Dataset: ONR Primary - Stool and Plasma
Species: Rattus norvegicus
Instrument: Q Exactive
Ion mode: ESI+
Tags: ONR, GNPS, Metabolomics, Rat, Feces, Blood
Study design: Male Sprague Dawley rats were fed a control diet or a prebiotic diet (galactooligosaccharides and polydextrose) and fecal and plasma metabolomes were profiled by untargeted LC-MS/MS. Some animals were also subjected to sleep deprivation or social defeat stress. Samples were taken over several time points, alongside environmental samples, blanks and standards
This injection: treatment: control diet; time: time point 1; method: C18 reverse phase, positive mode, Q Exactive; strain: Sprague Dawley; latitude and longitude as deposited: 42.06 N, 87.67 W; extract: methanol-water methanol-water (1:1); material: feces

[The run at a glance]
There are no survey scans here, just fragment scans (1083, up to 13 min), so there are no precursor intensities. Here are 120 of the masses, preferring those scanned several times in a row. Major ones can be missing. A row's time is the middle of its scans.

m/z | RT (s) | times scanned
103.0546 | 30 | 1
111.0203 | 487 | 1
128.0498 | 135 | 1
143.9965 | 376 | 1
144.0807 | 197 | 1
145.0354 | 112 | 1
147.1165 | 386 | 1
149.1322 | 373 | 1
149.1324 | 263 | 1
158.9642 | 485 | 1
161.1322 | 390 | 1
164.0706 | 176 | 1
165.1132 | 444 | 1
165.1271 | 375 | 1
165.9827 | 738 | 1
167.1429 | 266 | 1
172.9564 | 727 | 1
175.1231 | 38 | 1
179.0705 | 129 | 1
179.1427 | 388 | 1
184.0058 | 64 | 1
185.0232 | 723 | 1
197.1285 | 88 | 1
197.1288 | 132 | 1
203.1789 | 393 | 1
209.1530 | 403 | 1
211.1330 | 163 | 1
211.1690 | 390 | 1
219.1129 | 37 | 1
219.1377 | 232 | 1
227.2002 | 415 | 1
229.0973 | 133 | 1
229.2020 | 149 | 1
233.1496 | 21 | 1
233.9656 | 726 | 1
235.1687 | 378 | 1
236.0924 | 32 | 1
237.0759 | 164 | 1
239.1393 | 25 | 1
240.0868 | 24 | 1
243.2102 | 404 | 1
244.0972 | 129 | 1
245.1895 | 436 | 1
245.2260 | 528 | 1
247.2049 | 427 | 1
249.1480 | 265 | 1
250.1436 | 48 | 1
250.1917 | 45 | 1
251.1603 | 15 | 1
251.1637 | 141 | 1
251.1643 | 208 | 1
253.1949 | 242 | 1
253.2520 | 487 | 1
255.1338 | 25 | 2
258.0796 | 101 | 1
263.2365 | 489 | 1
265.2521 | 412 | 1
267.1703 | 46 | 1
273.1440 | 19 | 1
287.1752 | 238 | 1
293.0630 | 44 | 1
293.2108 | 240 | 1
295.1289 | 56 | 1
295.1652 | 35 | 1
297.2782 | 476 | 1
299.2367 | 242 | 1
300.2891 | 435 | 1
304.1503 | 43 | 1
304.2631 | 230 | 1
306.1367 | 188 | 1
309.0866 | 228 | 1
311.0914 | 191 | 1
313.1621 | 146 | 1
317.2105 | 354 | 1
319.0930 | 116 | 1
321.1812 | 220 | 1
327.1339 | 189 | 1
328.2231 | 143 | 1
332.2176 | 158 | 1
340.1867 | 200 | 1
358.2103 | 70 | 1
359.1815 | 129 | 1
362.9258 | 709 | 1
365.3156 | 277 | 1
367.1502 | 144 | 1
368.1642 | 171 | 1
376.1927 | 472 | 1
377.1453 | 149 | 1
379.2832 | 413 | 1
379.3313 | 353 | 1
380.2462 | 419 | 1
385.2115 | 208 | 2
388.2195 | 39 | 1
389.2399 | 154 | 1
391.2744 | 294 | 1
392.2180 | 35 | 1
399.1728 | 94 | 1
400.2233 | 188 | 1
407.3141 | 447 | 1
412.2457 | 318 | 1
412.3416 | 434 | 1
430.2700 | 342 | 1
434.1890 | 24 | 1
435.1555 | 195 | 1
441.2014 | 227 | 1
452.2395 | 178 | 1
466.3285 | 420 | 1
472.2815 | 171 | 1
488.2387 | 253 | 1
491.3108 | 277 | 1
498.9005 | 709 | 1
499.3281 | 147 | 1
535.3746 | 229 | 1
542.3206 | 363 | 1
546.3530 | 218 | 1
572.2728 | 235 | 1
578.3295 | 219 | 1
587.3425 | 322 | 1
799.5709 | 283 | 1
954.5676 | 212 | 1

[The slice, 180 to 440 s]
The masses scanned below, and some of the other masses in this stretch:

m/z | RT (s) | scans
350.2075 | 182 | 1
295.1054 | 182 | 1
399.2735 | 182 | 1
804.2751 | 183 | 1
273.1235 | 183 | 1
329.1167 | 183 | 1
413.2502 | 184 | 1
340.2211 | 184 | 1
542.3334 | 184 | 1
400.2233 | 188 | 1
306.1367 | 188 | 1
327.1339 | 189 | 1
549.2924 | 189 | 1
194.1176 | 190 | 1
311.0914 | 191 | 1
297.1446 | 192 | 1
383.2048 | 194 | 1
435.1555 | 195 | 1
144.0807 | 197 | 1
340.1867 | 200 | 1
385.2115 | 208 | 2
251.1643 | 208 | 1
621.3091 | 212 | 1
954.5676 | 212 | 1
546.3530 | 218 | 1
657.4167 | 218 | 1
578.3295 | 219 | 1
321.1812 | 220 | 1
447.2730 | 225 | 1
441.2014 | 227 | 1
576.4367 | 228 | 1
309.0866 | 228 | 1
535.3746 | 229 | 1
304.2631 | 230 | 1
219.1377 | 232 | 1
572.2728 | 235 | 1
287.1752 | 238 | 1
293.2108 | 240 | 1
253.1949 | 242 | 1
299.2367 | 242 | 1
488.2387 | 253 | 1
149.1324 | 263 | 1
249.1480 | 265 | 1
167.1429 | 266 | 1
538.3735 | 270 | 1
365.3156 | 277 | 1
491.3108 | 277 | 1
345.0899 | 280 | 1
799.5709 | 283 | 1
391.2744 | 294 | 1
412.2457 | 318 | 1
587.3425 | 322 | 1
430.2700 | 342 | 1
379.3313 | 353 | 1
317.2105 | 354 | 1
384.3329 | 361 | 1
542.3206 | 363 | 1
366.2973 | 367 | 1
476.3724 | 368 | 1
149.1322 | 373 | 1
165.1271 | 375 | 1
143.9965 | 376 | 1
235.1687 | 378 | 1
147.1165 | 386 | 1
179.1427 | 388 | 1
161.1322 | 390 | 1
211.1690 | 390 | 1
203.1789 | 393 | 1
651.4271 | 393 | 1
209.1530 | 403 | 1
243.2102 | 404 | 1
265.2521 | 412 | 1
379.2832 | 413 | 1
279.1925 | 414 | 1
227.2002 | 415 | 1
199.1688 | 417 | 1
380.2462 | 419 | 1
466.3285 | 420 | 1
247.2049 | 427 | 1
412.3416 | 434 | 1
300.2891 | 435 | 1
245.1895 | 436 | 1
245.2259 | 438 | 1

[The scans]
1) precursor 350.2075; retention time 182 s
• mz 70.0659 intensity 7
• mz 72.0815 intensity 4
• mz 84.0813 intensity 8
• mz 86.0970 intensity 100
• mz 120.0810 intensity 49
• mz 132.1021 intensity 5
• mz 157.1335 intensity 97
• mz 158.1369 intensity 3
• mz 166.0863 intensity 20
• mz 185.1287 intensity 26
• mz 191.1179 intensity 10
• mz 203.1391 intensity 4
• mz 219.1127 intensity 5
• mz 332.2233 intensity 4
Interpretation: Likely formula C18H27N3O4 ([M+H]+, ion C18H28N3O4+). Estimated probability 0.99. Likely class: Polypeptides.
Chance of each structure for C18H27N3O4 [M+H]+: Ala-Ile-Phe, CCC(C)C(NC(=O)C(C)N)C(=O)NC(Cc1ccccc1)C(=O)O, p=0.08; Leu-Ala-Phe, CC(C)CC(N)C(=O)NC(C)C(=O)NC(Cc1ccccc1)C(=O)O, p=0.05; other, p=0.87
Peak formulas, by exact mass: 70.0659 C4H8N+; 84.0813 C5H10N+; 86.0970 C5H12N+; 120.0810 C8H10N+; 132.1021 C6H14NO2+; 157.1335 C8H17N2O+ loss of C10H11NO3; 166.0863 C9H12NO2+ loss of C9H16N2O2; 185.1287 C9H17N2O2+ loss of C9H11NO2; 191.1179 C11H15N2O+ loss of C7H13NO3; 203.1391 C9H19N2O3+ loss of C9H9NO; 219.1127 C12H15N2O2+ loss of C6H13NO2

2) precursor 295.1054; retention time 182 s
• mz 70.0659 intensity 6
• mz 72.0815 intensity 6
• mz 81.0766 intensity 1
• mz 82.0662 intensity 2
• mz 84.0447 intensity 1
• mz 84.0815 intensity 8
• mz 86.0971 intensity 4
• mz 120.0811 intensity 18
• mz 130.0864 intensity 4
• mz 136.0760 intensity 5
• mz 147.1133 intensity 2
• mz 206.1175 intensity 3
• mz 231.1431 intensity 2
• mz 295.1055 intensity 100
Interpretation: Likely formula C15H16N2O3 ([M+Na]+, ion C15H16N2NaO3+). This ion alone may not settle the call. Estimated probability 0.80.
Peak formulas, by exact mass: 70.0659 C4H8N+; 72.0815 C4H10N+; 82.0662 C5H8N+; 84.0447 C4H6NO+; 84.0815 C5H10N+; 86.0971 C5H12N+; 120.0811 C8H10N+ loss of C7H6NNaO3; 130.0864 C6H12NO2+ loss of C9H4NNaO; 136.0760 C8H10NO+ loss of C7H6NNaO2; 295.1055 C15H16N2NaO3+ (precursor)

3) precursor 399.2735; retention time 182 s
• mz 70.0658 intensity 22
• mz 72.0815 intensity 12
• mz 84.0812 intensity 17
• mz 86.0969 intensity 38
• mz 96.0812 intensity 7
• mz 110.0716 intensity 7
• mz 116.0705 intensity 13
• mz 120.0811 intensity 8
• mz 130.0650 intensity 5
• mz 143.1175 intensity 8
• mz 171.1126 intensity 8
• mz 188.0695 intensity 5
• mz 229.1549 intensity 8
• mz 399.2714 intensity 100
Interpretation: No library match. Formula: undetermined. Small ions: 130.0650 C9H8N+, 120.0811 C8H10N+, 116.0705 C5H10NO2+, 110.0716 C5H8N3+, 96.0812 C6H10N+, 86.0969 C5H12N+, 84.0812 C5H10N+, 72.0815 C4H10N+, 70.0658 C4H8N+. Often a marker: 120.0811 (phenylalanine immonium), 110.0716 (histidine immonium), 86.0969 (leucine or isoleucine immonium); isomers are possible.

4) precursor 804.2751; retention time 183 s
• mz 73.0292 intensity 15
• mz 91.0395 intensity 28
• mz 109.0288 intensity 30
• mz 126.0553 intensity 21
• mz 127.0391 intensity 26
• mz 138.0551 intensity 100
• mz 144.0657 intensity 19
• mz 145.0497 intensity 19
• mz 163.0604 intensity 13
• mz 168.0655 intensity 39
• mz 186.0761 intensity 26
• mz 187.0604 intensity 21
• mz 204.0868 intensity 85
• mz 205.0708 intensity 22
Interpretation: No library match. Formula: undetermined. Small ions: 144.0657 C6H10NO3+, 138.0551 C7H8NO2+, 127.0391 C6H7O3+, 126.0553 C6H8NO2+, 109.0288 C6H5O2+, 91.0395 C3H7O3+, 73.0292 C3H5O2+.

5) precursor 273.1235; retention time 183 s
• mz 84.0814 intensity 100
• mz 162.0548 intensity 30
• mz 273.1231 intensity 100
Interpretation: Comes out with scan 2, and together they fit one molecule, C15H16N2O3, as [M+Na]+ there and [M+H]+ here. So this ion is probably C15H17N2O3+.
Peak formulas, by exact mass: 84.0814 C5H10N+ loss of C10H7NO3; 162.0548 C9H8NO2+ loss of C6H9NO; 273.1231 C15H17N2O3+ (precursor)

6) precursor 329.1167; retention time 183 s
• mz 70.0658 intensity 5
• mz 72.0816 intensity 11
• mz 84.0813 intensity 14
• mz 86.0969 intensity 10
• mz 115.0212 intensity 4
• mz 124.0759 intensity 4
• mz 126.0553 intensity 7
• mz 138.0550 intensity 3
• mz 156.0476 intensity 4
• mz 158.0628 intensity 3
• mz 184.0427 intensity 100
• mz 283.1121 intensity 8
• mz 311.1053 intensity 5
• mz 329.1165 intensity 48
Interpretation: Tentative composition C14H21N2O5S+. Estimated probability 0.62.
Peak formulas, by exact mass: 70.0658 C4H8N+; 72.0816 C4H10N+; 84.0813 C5H10N+; 86.0969 C5H12N+; 124.0759 C7H10NO+; 126.0553 C6H8NO2+; 184.0427 C8H10NO2S+ loss of C6H11NO3; 283.1121 C13H19N2O3S+ loss of CH2O2; 311.1053 C14H19N2O4S+ loss of H2O; 329.1165 C14H21N2O5S+ (precursor)

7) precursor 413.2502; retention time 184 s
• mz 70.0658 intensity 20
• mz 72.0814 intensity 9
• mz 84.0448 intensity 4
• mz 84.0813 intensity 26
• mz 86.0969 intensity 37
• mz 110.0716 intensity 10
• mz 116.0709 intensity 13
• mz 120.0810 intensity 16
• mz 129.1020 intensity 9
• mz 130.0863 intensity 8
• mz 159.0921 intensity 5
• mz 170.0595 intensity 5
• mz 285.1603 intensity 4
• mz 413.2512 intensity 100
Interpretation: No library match. Formula candidates: C18H33N6O5+ 0.18. Small ions: 159.0921 C10H11N2+, 120.0810 C8H10N+, 116.0709 C5H10NO2+, 110.0716 C5H8N3+, 86.0969 C5H12N+, 84.0813 C5H10N+, 84.0448 C4H6NO+, 72.0814 C4H10N+, 70.0658 C4H8N+. Often a marker: 120.0810 (phenylalanine immonium), 110.0716 (histidine immonium), 86.0969 (leucine or isoleucine immonium); isomers are possible.

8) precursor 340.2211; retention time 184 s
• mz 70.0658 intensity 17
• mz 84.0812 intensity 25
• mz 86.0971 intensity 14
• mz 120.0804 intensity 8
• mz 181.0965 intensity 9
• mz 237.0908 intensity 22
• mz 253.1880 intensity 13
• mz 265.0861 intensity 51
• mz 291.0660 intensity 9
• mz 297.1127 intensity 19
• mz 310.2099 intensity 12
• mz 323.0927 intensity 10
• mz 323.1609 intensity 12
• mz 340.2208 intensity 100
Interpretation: Tentative composition C15H31N3NaO4+. This ion alone may not settle the call.

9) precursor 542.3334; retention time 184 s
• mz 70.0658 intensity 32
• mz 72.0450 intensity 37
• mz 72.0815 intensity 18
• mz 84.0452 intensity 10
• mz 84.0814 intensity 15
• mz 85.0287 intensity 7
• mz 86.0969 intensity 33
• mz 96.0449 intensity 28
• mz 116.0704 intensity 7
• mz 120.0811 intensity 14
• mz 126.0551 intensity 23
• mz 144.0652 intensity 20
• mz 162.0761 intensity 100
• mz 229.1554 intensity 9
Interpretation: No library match. Formula: undetermined. Small ions: 144.0652 C6H10NO3+, 126.0551 C6H8NO2+, 120.0811 C8H10N+, 116.0704 C5H10NO2+, 96.0449 C5H6NO+, 86.0969 C5H12N+, 85.0287 C4H5O2+, 84.0814 C5H10N+, 84.0452 C4H6NO+, 72.0815 C4H10N+, 72.0450 C3H6NO+, 70.0658 C4H8N+. Often a marker: 86.0969 (leucine or isoleucine immonium), 84.0814 (lysine or pipecolate immonium), 70.0658 (proline immonium); isomers are possible.

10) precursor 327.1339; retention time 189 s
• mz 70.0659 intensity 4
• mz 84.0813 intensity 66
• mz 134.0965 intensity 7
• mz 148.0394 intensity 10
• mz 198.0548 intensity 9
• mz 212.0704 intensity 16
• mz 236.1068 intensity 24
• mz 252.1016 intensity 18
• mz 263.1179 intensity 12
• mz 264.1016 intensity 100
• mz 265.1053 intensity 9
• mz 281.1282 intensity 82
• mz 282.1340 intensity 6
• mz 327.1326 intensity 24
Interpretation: Likely formula C18H18N2O4 ([M+H]+, ion C18H19N2O4+). Estimated probability 0.83.
Chance of each structure for C18H18N2O4 [M+H]+: NC(CCCCN1C(=O)c2cccc3cccc(c23)C1=O)C(=O)O (in silico), p=0.18; other, p=0.82
Peak formulas, by exact mass: 70.0659 C4H8N+; 84.0813 C5H10N+; 134.0965 C9H12N+ loss of C9H7NO4; 148.0394 C8H6NO2+ loss of C10H13NO2; 198.0548 C12H8NO2+ loss of C6H11NO2; 212.0704 C13H10NO2+ loss of C5H9NO2; 236.1068 C16H14NO+ loss of C2H5NO3; 252.1016 C16H14NO2+ loss of C2H5NO2; 263.1179 C17H15N2O+ loss of CH2O2 + H2O; 264.1016 C17H14NO2+ loss of CH5NO2; 281.1282 C17H17N2O2+ loss of CH2O2; 327.1326 C18H19N2O4+ (precursor)

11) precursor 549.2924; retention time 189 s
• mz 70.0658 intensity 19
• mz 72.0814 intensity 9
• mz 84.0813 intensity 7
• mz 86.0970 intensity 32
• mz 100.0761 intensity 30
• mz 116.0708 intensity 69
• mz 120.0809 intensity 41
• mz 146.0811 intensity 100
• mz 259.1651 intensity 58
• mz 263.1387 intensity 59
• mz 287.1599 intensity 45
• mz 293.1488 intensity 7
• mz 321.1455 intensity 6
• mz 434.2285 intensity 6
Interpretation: Likely formula C27H40N4O8 ([M+H]+, ion C27H41N4O8+). Estimated probability 0.96.
Peak formulas, by exact mass: 70.0658 C4H8N+; 72.0814 C4H10N+; 84.0813 C5H10N+; 86.0970 C5H12N+; 100.0761 C5H10NO+; 116.0708 C5H10NO2+; 120.0809 C8H10N+; 146.0811 C6H12NO3+; 259.1651 C12H23N2O4+; 263.1387 C14H19N2O3+; 287.1599 C13H23N2O5+; 293.1488 C15H21N2O4+; 321.1455 C16H21N2O5+; 434.2285 C22H32N3O6+ loss of C5H9NO2

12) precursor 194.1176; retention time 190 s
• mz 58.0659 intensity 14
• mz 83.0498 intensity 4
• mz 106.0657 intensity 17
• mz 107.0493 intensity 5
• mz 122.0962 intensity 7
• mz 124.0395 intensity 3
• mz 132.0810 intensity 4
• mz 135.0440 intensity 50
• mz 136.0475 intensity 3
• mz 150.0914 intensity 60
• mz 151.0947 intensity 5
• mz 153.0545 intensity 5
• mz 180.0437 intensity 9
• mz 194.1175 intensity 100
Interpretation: Composition C11H16NO2+; not identified further. Estimated probability 0.97.
Peak formulas, by exact mass: 58.0659 C3H8N+ loss of C8H8O2; 83.0498 C5H7O+ loss of C6H9NO; 106.0657 C7H8N+ loss of C4H8O2; 107.0493 C7H7O+ loss of C4H9NO; 122.0962 C8H12N+ loss of C3H4O2; 124.0395 C6H6NO2+ loss of C5H10; 132.0810 C9H10N+ loss of C2H6O2; 135.0440 C8H7O2+ loss of C3H9N; 150.0914 C9H12NO+ loss of C2H4O; 194.1175 C11H16NO2+ (precursor)

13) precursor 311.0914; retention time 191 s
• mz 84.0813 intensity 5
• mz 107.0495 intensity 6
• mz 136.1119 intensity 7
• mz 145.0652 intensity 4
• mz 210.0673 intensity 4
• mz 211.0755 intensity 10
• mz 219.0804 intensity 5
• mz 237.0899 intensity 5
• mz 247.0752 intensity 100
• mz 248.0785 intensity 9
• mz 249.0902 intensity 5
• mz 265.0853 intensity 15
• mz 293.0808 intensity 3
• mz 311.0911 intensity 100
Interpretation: Likely formula C18H14O5 ([M+H]+, ion C18H15O5+). Estimated probability 0.96.
Peak formulas, by exact mass: 107.0495 C7H7O+; 211.0755 C14H11O2+ loss of C4H4O3; 219.0804 C16H11O+ loss of C2H4O4; 247.0752 C17H11O2+ loss of CH2O2 + H2O; 249.0902 C17H13O2+ loss of CH2O3; 265.0853 C17H13O3+ loss of CH2O2; 311.0911 C18H15O5+ (precursor)

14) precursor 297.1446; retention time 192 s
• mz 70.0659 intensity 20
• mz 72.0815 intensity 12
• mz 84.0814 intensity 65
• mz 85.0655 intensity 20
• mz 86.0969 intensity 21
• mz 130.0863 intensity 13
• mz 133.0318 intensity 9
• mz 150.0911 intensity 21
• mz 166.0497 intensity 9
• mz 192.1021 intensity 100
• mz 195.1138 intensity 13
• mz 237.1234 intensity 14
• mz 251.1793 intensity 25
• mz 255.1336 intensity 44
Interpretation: Likely formula C14H20N2O5 ([M+H]+, ion C14H21N2O5+). Estimated probability 0.91. Likely class: Carboxylic acids and derivatives.
Peak formulas, by exact mass: 70.0659 C4H8N+; 72.0815 C4H10N+; 84.0814 C5H10N+; 85.0655 C5H9O+; 86.0969 C5H12N+; 130.0863 C6H12NO2+ loss of C8H9NO3; 150.0911 C9H12NO+ loss of C5H9NO4; 166.0497 C8H8NO3+ loss of C6H13NO2; 192.1021 C11H14NO2+ loss of C3H7NO3; 195.1138 C10H15N2O2+ loss of C4H6O3; 237.1234 C12H17N2O3+ loss of C2H4O2; 255.1336 C12H19N2O4+ loss of C2H2O

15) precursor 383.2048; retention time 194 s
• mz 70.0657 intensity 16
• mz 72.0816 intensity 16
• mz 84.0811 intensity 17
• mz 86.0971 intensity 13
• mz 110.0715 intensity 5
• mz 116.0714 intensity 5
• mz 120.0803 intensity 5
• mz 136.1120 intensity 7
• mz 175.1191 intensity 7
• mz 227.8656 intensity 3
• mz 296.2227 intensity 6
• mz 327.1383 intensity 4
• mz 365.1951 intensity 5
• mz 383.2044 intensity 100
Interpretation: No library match. Formula candidates: C14H32N4O6P+ 0.34. Mass differences fit H2O to 365.1951. Small ions: 136.1120 C9H14N+, 120.0803 C8H10N+, 116.0714 C5H10NO2+, 110.0715 C5H8N3+, 86.0971 C5H12N+, 84.0811 C5H10N+, 72.0816 C4H10N+, 70.0657 C4H8N+. Often a marker: 120.0803 (phenylalanine immonium), 110.0715 (histidine immonium), 86.0971 (leucine or isoleucine immonium); isomers are possible.

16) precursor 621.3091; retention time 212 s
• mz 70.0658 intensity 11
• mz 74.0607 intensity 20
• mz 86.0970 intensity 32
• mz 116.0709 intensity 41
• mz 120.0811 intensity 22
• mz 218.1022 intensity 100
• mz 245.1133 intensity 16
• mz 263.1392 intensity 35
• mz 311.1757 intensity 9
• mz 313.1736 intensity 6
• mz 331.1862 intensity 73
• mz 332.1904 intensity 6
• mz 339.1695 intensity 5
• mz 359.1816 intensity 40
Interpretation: Likely formula C30H44N4O10 ([M+H]+, ion C30H45N4O10+). Estimated probability 0.80.
Peak formulas, by exact mass: 70.0658 C4H8N+; 74.0607 C3H8NO+; 86.0970 C5H12N+; 116.0709 C5H10NO2+; 120.0811 C8H10N+; 218.1022 C9H16NO5+; 245.1133 C10H17N2O5+; 263.1392 C14H19N2O3+; 311.1757 C19H23N2O2+; 331.1862 C15H27N2O6+; 339.1695 C20H23N2O3+; 359.1816 C16H27N2O7+

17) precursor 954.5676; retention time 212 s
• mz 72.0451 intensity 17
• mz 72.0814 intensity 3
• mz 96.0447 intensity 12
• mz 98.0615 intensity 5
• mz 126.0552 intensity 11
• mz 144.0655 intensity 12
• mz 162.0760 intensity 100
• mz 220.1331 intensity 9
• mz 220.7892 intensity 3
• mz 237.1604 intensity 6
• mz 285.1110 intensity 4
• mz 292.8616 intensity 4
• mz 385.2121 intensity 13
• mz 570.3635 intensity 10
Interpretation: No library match. Formula: undetermined. Small ions: 144.0655 C6H10NO3+, 126.0552 C6H8NO2+, 96.0447 C5H6NO+, 72.0451 C3H6NO+.

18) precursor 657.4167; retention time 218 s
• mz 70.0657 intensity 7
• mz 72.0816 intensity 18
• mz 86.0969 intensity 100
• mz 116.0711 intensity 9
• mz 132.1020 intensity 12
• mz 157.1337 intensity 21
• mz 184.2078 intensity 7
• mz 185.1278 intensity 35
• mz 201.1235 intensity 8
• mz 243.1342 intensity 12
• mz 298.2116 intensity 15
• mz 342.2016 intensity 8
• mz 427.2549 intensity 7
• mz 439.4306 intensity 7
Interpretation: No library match. Formula: undetermined. Small ions: 157.1337 C8H17N2O+, 132.1020 C6H14NO2+, 116.0711 C5H10NO2+, 86.0969 C5H12N+, 72.0816 C4H10N+, 70.0657 C4H8N+. Often a marker: 86.0969 (leucine or isoleucine immonium); isomers are possible.

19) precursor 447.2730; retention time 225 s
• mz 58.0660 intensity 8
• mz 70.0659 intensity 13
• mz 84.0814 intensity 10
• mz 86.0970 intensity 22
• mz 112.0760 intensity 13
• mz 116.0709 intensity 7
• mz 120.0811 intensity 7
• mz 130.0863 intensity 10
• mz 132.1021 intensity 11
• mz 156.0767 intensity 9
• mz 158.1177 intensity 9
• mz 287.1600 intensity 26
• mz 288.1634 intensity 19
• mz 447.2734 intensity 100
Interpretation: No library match. Formula: undetermined. Small ions: 156.0767 C6H10N3O2+, 132.1021 C6H14NO2+, 120.0811 C8H10N+, 116.0709 C5H10NO2+, 112.0760 C6H10NO+, 86.0970 C5H12N+, 84.0814 C5H10N+, 70.0659 C4H8N+. Often a marker: 120.0811 (phenylalanine immonium), 86.0970 (leucine or isoleucine immonium), 84.0814 (lysine or pipecolate immonium); isomers are possible.

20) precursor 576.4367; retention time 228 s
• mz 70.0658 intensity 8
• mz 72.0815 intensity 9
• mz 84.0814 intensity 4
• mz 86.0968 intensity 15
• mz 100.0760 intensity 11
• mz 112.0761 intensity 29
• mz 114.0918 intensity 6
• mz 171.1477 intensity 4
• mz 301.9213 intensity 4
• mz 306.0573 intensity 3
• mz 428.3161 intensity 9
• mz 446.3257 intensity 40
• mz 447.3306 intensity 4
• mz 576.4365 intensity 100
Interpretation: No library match. Formula candidates: C33H58N3O5+ 0.43. Small ions: 114.0918 C6H12NO+, 112.0761 C6H10NO+, 100.0760 C5H10NO+, 86.0968 C5H12N+, 84.0814 C5H10N+, 72.0815 C4H10N+, 70.0658 C4H8N+. Often a marker: 86.0968 (leucine or isoleucine immonium), 70.0658 (proline immonium); isomers are possible.

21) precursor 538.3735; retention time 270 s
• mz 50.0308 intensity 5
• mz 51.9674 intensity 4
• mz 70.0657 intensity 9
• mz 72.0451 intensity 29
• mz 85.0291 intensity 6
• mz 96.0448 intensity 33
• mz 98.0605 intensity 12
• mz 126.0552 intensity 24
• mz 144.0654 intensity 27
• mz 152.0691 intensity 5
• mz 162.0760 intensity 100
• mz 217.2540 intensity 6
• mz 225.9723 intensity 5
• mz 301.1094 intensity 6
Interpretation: Tentative composition C30H52NO7+. Estimated probability 0.62. Likely class: Steroids and steroid derivatives.
Peak formulas, by exact mass: 70.0657 C4H8N+; 72.0451 C3H6NO+; 85.0291 C4H5O2+; 96.0448 C5H6NO+; 98.0605 C5H8NO+; 126.0552 C6H8NO2+; 144.0654 C6H10NO3+; 162.0760 C6H12NO4+

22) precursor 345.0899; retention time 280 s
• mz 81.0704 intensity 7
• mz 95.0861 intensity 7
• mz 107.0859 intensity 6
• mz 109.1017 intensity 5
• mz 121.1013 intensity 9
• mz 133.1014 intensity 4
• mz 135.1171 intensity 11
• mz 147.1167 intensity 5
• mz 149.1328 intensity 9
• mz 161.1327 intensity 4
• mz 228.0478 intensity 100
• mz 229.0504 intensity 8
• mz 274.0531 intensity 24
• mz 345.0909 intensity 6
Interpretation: Likely formula C17H16N2O4S ([M+H]+, ion C17H17N2O4S+). Estimated probability 0.73.
Peak formulas, by exact mass: 81.0704 C6H9+; 95.0861 C7H11+; 107.0859 C8H11+; 121.1013 C9H13+; 133.1014 C10H13+; 228.0478 C13H10NOS+ loss of C4H7NO3; 274.0531 C14H12NO3S+ loss of C3H5NO; 345.0909 C17H17N2O4S+ (precursor)

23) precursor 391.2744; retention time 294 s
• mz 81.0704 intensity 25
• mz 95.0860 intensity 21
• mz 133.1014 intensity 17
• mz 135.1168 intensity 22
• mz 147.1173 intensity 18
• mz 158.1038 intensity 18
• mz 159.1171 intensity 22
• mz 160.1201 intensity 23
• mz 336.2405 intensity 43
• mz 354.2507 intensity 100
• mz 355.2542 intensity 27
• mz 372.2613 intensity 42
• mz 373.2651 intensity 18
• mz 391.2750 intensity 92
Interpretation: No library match. Formula: undetermined. Small ions: 159.1171 C12H15+, 147.1173 C11H15+, 135.1168 C10H15+, 133.1014 C10H13+, 95.0860 C7H11+, 81.0704 C6H9+.

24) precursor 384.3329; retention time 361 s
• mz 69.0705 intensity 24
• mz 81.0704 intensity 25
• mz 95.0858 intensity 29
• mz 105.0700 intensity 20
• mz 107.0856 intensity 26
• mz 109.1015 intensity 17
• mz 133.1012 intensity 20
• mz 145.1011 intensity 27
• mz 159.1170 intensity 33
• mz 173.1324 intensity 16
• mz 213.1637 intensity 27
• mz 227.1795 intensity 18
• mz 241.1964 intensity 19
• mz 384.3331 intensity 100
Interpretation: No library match. Formula: undetermined. Small ions: 173.1324 C13H17+, 159.1170 C12H15+, 145.1011 C11H13+, 133.1012 C10H13+, 109.1015 C8H13+, 107.0856 C8H11+, 105.0700 C8H9+, 95.0858 C7H11+, 81.0704 C6H9+, 69.0705 C5H9+.

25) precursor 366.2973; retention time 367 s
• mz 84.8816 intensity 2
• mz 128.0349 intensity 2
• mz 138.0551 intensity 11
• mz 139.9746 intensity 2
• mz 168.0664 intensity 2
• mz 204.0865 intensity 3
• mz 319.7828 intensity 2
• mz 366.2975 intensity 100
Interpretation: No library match. Formula: undetermined. Small ions: 138.0551 C7H8NO2+, 128.0349 C5H6NO3+.

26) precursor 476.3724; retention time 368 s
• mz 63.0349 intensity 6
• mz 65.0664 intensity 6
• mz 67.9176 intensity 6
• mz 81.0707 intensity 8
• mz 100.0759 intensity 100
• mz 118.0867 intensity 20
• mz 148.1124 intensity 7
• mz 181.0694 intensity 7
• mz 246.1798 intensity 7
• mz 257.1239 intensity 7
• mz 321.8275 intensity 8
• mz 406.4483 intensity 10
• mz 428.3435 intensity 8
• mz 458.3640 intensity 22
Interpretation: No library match. Formula candidates: C29H50NO4+ 0.91. Top candidate: [M+H]+ of C29H49NO4. If C29H50NO4+: assigned ions: 458.3640 C29H48NO3+, 148.1124 C10H14N+, 118.0867 C5H12NO2+, 100.0759 C5H10NO+, 81.0707 C6H9+. Mass differences fit H2O to 458.3640.

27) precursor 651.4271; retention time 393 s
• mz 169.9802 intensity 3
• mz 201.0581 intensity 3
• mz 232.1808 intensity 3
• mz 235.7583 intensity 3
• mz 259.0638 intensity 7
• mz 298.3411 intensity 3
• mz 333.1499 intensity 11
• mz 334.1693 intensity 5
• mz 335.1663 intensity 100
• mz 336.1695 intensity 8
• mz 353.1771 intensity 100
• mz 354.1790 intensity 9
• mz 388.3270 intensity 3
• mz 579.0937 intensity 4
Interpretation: Tentative composition C31H64NaO12+. This ion alone may not settle the call.

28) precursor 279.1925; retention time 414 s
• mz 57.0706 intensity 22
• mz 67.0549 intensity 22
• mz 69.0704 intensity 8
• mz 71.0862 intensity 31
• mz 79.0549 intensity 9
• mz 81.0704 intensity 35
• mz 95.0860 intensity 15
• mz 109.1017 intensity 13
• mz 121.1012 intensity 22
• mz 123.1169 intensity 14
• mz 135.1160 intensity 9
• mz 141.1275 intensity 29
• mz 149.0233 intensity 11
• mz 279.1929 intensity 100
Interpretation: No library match. Formula: undetermined. Small ions: 123.1169 C9H15+, 109.1017 C8H13+, 95.0860 C7H11+, 81.0704 C6H9+, 79.0549 C6H7+, 71.0862 C5H11+, 69.0704 C5H9+, 67.0549 C5H7+, 57.0706 C4H9+.

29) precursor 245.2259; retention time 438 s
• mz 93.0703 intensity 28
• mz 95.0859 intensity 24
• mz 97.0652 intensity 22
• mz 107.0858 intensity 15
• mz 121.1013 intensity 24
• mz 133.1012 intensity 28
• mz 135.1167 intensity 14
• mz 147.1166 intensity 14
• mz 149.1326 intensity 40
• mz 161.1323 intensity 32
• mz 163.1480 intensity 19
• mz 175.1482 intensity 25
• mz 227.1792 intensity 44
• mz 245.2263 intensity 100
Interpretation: Composition C18H29+; not identified further. Estimated probability 1.00.
Chance of each structure for C18H30O [M+H-H2O]+: octadeca-7,9,12,15-tetraen-6-ol, CCC=CCC=CCC=CC=CC(O)CCCCC, p=0.44; octadeca-3,6,10,12-tetraen-9-ol, CCC=CCC=CCC(O)C=CC=CCCCCC, p=0.06; octadeca-4,6,9,12-tetraen-3-ol, CCCCCC=CCC=CCC=CC=CC(O)CC, p=0.04; other, p=0.46
Peak formulas, by exact mass: 93.0703 C7H9+ loss of C11H20; 95.0859 C7H11+ loss of C11H18; 107.0858 C8H11+ loss of C10H18; 121.1013 C9H13+ loss of C9H16; 133.1012 C10H13+ loss of C8H16; 135.1167 C10H15+ loss of C8H14; 147.1166 C11H15+ loss of C7H14; 149.1326 C11H17+ loss of C7H12; 161.1323 C12H17+ loss of C6H12; 163.1480 C12H19+ loss of C6H10; 175.1482 C13H19+ loss of C5H10; 245.2263 C18H29+ (precursor)

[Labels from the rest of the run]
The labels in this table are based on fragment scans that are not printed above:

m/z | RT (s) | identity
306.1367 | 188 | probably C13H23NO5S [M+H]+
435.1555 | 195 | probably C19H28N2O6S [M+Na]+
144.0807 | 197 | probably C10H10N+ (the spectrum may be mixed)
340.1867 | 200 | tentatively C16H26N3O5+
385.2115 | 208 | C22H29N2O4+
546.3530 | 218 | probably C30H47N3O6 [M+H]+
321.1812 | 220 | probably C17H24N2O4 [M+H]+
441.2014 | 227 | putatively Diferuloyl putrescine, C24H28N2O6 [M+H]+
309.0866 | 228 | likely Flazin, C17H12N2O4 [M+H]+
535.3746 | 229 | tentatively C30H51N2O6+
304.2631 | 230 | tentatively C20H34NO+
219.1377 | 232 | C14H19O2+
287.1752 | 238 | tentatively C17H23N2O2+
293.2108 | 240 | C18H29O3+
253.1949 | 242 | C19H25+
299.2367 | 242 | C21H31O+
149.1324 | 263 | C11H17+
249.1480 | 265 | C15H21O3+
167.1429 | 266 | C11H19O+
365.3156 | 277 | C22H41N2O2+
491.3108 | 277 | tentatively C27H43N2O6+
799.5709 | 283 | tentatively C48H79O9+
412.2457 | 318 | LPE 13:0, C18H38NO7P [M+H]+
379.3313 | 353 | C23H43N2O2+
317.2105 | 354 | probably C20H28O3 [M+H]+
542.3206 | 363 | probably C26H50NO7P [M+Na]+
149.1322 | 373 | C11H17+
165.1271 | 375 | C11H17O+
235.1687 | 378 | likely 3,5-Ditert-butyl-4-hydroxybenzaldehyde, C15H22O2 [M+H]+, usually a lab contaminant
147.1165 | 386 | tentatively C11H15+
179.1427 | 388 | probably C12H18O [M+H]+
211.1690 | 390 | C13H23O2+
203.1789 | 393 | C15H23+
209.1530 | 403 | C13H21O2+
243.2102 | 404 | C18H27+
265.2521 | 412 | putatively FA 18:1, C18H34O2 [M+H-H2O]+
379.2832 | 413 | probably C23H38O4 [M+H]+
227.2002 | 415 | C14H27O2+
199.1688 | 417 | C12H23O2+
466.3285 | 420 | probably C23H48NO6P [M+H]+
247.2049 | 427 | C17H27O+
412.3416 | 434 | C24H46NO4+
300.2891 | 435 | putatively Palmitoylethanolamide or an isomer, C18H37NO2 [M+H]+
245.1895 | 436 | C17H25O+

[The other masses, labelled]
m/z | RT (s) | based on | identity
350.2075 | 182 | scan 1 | probably C18H27N3O4 [M+H]+
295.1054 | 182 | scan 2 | probably C15H16N2O3 [M+Na]+
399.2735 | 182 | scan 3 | not assigned
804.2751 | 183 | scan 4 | not assigned
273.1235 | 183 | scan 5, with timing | probably [M+H]+ of the molecule that gives 295.1054 (C15H16N2O3)
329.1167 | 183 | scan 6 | tentatively C14H21N2O5S+
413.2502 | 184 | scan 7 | not assigned
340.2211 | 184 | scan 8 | tentatively C15H31N3NaO4+
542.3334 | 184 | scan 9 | not assigned
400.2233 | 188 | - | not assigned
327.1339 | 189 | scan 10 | probably C18H18N2O4 [M+H]+
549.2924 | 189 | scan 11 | probably C27H40N4O8 [M+H]+
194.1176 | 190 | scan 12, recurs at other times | C11H16NO2+ (perhaps background, or a peak's tail)
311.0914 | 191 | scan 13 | probably C18H14O5 [M+H]+
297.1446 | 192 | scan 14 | probably C14H20N2O5 [M+H]+
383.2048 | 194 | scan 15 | not assigned
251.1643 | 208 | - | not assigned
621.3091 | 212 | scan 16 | probably C30H44N4O10 [M+H]+
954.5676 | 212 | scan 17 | not assigned
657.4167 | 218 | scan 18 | not assigned
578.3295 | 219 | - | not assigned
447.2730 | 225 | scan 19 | not assigned
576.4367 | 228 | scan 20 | not assigned
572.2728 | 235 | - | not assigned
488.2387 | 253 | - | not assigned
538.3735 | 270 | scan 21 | tentatively C30H52NO7+
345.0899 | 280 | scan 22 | probably C17H16N2O4S [M+H]+
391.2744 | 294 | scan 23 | not assigned
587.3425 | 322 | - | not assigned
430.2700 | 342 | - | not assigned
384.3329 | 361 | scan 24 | not assigned
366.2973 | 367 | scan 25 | not assigned
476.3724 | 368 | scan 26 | not assigned
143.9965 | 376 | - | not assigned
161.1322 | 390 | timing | probably [M+H-H2O]+ of the molecule that gives 179.1427 (C12H18O)
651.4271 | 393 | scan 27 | tentatively C31H64NaO12+
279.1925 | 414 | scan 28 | not assigned
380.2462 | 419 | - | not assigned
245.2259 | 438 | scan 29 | C18H29+

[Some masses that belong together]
- At 182 s, 2 masses probably come from one molecule, C15H16N2O3: 295.1054 [M+Na]+ and 273.1235 [M+H]+.
- At 388 s, 2 masses probably come from one molecule, C12H18O: 179.1427 [M+H]+ and 161.1322 [M+H-H2O]+.